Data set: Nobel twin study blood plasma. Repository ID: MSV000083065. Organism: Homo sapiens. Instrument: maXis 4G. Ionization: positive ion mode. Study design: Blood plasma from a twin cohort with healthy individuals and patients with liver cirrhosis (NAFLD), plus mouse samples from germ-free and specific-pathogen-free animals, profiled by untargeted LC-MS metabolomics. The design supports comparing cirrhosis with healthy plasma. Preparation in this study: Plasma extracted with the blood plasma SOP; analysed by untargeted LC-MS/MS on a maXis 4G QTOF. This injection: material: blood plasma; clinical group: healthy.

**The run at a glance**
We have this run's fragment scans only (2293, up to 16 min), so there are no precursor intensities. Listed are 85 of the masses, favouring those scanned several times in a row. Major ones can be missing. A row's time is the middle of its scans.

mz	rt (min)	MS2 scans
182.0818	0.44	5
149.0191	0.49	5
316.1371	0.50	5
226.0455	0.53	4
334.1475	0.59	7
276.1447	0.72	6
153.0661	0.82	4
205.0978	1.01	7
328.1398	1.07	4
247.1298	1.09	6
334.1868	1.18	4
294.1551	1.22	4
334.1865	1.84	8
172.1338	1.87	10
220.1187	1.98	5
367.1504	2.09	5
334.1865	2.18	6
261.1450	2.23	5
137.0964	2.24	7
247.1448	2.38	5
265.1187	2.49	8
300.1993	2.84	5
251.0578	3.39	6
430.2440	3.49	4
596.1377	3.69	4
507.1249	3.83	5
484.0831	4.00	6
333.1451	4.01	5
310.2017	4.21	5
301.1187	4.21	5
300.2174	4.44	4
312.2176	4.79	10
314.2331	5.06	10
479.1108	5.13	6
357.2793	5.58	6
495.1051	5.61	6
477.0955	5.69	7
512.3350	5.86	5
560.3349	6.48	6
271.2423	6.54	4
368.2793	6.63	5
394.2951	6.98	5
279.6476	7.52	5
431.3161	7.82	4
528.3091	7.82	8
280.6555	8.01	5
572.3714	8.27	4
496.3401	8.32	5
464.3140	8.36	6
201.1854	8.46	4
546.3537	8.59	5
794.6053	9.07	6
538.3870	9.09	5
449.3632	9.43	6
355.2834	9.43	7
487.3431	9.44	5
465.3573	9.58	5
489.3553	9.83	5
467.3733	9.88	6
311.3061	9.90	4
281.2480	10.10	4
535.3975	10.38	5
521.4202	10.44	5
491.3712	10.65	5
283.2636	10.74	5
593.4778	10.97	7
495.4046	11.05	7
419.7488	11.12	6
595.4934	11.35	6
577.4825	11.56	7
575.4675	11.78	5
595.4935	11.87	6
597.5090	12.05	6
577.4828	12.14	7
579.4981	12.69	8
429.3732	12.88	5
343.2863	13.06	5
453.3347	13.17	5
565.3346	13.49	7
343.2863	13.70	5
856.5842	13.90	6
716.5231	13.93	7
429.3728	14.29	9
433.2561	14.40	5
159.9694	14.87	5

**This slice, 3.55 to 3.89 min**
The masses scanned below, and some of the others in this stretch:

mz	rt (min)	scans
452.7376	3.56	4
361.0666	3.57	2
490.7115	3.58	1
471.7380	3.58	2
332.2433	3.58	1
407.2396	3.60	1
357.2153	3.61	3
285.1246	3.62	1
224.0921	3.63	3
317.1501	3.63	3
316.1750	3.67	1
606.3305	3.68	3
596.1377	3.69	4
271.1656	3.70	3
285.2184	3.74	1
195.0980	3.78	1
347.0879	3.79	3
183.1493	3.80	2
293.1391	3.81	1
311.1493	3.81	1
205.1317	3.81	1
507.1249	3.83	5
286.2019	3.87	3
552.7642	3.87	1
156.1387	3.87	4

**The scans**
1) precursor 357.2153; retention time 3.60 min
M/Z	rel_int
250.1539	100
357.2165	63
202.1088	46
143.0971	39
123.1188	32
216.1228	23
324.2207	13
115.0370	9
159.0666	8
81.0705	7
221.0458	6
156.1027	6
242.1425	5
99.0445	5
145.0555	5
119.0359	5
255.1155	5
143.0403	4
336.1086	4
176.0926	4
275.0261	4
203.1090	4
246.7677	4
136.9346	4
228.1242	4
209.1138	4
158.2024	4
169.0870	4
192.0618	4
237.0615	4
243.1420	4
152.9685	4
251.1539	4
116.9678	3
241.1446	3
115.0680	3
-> Low-mass fragments fit 156.1027 C8H14NO2+, 99.0445 C5H7O2+, 81.0705 C6H9+.

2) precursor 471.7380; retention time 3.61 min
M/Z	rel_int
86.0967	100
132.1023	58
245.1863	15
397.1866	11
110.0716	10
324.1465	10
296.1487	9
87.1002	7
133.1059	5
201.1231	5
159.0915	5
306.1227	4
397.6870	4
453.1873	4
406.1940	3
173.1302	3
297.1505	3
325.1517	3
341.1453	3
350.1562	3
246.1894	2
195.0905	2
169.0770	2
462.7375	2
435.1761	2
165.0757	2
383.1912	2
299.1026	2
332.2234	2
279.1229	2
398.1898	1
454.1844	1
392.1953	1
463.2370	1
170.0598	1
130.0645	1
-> Low-mass fragments fit 132.1023 C6H14NO2+, 110.0716 C5H8N3+, 86.0967 C5H12N+.

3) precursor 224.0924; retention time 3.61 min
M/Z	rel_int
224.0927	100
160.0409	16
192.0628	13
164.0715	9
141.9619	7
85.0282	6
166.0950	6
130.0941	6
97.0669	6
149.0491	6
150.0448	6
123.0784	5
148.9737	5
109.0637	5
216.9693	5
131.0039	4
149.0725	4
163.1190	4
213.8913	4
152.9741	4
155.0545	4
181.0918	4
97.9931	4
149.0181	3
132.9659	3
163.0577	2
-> Tentative composition C11H14NO4+. This scan alone may not settle the call.

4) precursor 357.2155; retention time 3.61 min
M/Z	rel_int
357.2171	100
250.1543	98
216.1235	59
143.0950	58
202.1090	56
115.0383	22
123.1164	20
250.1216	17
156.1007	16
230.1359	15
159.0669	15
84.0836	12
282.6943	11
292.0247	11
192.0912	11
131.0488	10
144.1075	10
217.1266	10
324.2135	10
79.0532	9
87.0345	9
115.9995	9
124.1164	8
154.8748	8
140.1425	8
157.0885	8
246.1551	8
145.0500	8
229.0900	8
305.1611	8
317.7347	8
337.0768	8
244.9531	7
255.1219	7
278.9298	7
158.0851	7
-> Low-mass fragments fit 145.0500 C6H9O4+, 123.1164 C9H15+.

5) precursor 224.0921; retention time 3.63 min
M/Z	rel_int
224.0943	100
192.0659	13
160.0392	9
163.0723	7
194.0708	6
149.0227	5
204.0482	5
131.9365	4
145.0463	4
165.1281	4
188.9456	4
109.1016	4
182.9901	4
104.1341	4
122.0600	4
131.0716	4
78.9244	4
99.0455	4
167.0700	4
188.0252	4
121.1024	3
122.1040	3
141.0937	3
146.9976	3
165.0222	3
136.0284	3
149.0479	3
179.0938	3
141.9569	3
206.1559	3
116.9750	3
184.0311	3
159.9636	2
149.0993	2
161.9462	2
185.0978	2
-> Precursor loses CH4O to 192.0659. Low-mass fragments fit 109.1016 C8H13+.

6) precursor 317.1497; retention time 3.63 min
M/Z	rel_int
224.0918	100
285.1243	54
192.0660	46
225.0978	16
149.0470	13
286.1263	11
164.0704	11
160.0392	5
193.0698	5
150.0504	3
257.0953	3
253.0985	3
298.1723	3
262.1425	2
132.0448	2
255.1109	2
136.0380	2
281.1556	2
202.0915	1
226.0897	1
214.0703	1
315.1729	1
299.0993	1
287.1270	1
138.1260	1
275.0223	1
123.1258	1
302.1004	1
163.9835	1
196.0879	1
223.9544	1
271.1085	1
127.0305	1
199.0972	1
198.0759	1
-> C17H21N2O4+; most likely C17H20N2O4 as [M+H]+. No structure assigned.
Possible structures for C17H20N2O4 [M+H]+ (probability): COC(=O)C1=C(C)N=C(C)C(C(=O)OC)C1c1ccccc1N (in silico) 0.09 | COC(=O)C1=C(C)N=C(C)C(C(=O)OC)C1c1ccc(N)cc1 (in silico) 0.06 | something else 0.85
Peak assignments: 149.0470 = C8H7NO2+• | 160.0392 = C9H6NO2+ | 164.0704 = C9H10NO2+ | 192.0660 = C10H10NO3+ | 224.0918 = C11H14NO4+ (C6H7N lost) | 285.1243 = C16H17N2O3+ (CH4O lost)

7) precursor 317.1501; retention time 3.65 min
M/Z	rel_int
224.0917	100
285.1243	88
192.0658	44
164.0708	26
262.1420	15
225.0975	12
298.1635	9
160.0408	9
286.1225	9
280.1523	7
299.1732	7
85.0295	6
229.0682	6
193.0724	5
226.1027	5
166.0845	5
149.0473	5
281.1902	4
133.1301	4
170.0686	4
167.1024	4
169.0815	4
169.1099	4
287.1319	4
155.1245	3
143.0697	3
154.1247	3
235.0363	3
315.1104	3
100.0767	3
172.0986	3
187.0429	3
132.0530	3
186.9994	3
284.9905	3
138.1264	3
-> Tentative composition C17H21N2O4+. This scan alone may not settle the call.
Peak assignments: 85.0295 = C4H5O2+ | 164.0708 = C9H10NO2+ | 192.0658 = C10H10NO3+ | 224.0917 = C11H14NO4+ (C6H7N lost) | 285.1243 = C16H17N2O3+ (CH4O lost)

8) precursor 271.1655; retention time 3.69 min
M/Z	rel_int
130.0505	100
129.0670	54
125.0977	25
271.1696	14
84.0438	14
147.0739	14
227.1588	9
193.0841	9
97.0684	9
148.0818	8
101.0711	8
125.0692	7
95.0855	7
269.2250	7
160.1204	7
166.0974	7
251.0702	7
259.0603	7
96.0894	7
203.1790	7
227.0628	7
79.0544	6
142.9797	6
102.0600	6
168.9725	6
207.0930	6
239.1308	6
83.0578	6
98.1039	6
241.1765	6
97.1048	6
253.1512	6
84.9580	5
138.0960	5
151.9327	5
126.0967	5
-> Tentatively the lipid FA 8:1 amide of glutamine (C13H22N2O4, [M+H]+).
Peak assignments: 79.0544 = C6H7+ | 84.0438 = C4H6NO+ | 95.0855 = C7H11+ | 101.0711 = C4H9N2O+ | 129.0670 = C5H9N2O2+ | 130.0505 = C5H8NO3+

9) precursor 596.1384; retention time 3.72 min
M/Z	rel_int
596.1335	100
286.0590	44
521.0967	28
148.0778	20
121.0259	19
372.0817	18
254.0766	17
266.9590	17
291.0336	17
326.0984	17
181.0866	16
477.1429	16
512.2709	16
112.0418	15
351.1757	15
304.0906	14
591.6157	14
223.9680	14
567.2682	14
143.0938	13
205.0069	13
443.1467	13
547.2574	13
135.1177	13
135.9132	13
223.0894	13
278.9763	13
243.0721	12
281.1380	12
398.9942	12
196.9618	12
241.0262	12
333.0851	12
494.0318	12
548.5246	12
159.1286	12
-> Low-mass fragments fit 135.1177 C10H15+.

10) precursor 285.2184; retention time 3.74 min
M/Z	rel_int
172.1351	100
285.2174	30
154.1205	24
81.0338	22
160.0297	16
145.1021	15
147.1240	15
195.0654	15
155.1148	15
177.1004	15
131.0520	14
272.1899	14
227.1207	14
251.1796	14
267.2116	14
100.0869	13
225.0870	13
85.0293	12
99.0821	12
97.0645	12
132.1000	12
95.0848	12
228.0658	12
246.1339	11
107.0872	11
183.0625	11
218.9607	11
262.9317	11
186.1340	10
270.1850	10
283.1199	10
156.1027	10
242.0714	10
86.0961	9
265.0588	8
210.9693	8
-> Low-mass fragments fit 156.1027 C8H14NO2+, 86.0961 C5H12N+, 85.0293 C4H5O2+, 81.0338 C5H5O+.

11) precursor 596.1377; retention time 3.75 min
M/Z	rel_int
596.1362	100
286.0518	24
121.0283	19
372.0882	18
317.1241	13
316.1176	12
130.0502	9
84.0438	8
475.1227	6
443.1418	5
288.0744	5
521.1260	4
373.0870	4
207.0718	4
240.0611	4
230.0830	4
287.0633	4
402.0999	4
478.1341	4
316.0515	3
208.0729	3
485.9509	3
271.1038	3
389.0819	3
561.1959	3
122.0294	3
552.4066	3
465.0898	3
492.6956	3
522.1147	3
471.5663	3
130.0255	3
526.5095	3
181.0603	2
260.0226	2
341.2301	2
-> Low-mass fragments fit 130.0502 C5H8NO3+, 84.0438 C4H6NO+.

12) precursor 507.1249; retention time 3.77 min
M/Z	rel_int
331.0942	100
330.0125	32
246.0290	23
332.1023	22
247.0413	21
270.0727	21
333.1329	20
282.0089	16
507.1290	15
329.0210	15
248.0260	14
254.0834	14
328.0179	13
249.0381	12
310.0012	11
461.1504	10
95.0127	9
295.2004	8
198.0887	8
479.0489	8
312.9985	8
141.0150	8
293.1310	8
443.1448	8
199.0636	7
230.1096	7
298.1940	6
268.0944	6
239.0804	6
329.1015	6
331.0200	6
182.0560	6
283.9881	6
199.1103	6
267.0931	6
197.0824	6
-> Precursor loses C6H8O6 to 331.0942. Low-mass fragments fit 95.0127 C5H3O2+.

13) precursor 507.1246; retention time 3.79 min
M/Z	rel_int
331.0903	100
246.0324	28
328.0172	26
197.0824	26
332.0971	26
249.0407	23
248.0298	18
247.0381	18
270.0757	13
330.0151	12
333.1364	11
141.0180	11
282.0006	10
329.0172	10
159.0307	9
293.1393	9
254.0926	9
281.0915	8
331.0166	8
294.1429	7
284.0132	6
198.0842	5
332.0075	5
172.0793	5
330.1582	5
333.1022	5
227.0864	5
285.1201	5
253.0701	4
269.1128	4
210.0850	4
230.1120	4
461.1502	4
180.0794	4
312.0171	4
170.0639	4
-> No confident match or formula.

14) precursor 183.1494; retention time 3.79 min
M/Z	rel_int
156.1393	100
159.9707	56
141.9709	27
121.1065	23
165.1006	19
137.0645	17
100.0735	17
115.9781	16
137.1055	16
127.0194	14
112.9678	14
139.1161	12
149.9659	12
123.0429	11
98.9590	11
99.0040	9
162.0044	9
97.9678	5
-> Tentative composition C10H19N2O+. Much of the strong signal is not assigned to this ion.

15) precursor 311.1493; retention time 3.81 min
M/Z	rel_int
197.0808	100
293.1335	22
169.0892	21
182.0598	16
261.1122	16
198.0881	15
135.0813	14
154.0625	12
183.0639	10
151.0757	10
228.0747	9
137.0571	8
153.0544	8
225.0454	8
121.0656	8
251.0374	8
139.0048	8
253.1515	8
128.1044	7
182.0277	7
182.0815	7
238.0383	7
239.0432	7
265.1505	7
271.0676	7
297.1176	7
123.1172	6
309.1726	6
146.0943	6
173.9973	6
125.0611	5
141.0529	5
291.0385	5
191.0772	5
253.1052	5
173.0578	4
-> Composition C16H23O6+; not identified further.
Peak assignments: 121.0656 = C8H9O+ | 123.1172 = C9H15+ | 135.0813 = C9H11O+ | 151.0757 = C9H11O2+ | 153.0544 = C8H9O3+ | 154.0625 = C8H10O3+• | 197.0808 = C10H13O4+ | 198.0881 = C10H14O4+• | 261.1122 = C15H17O4+

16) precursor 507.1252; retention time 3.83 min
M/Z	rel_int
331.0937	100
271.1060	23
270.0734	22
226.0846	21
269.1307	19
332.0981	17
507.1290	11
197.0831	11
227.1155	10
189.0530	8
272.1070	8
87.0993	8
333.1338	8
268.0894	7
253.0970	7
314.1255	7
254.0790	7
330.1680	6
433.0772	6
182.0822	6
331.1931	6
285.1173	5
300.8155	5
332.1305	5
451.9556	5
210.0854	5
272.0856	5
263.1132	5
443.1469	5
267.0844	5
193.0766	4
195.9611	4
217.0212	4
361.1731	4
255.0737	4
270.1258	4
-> Precursor loses C6H8O6 to 331.0937.

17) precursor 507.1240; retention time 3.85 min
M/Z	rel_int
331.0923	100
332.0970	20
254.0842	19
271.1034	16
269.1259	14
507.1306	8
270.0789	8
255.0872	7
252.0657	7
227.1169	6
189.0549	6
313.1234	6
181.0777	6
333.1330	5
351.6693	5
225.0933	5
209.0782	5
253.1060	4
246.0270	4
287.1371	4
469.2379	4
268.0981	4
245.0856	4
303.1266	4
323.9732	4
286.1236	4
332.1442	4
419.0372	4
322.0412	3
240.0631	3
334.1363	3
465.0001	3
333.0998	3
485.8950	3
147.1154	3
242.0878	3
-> Precursor loses C6H8O6 to 331.0923.

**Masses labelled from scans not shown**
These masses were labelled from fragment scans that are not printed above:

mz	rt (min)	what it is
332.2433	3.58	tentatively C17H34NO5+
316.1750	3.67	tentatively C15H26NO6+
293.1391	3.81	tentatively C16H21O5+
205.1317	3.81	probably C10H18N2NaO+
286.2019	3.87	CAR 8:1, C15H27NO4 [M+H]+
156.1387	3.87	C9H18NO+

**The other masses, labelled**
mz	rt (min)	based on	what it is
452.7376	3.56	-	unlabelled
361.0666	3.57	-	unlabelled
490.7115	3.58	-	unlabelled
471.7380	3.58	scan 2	unlabelled
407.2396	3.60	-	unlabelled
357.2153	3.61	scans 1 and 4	unlabelled
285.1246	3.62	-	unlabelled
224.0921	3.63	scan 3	tentatively C11H14NO4+
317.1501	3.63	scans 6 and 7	probably C17H20N2O4 [M+H]+
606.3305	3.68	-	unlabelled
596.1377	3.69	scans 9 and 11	unlabelled
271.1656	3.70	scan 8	tentatively FA 8:1 amide of glutamine, C13H22N2O4 [M+H]+
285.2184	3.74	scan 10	unlabelled
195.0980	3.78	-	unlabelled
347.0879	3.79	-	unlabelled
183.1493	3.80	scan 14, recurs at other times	tentatively C10H19N2O+ (the spectrum may be mixed) (perhaps background, or a peak's tail)
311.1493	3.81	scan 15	C16H23O6+
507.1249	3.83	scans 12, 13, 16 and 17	unlabelled
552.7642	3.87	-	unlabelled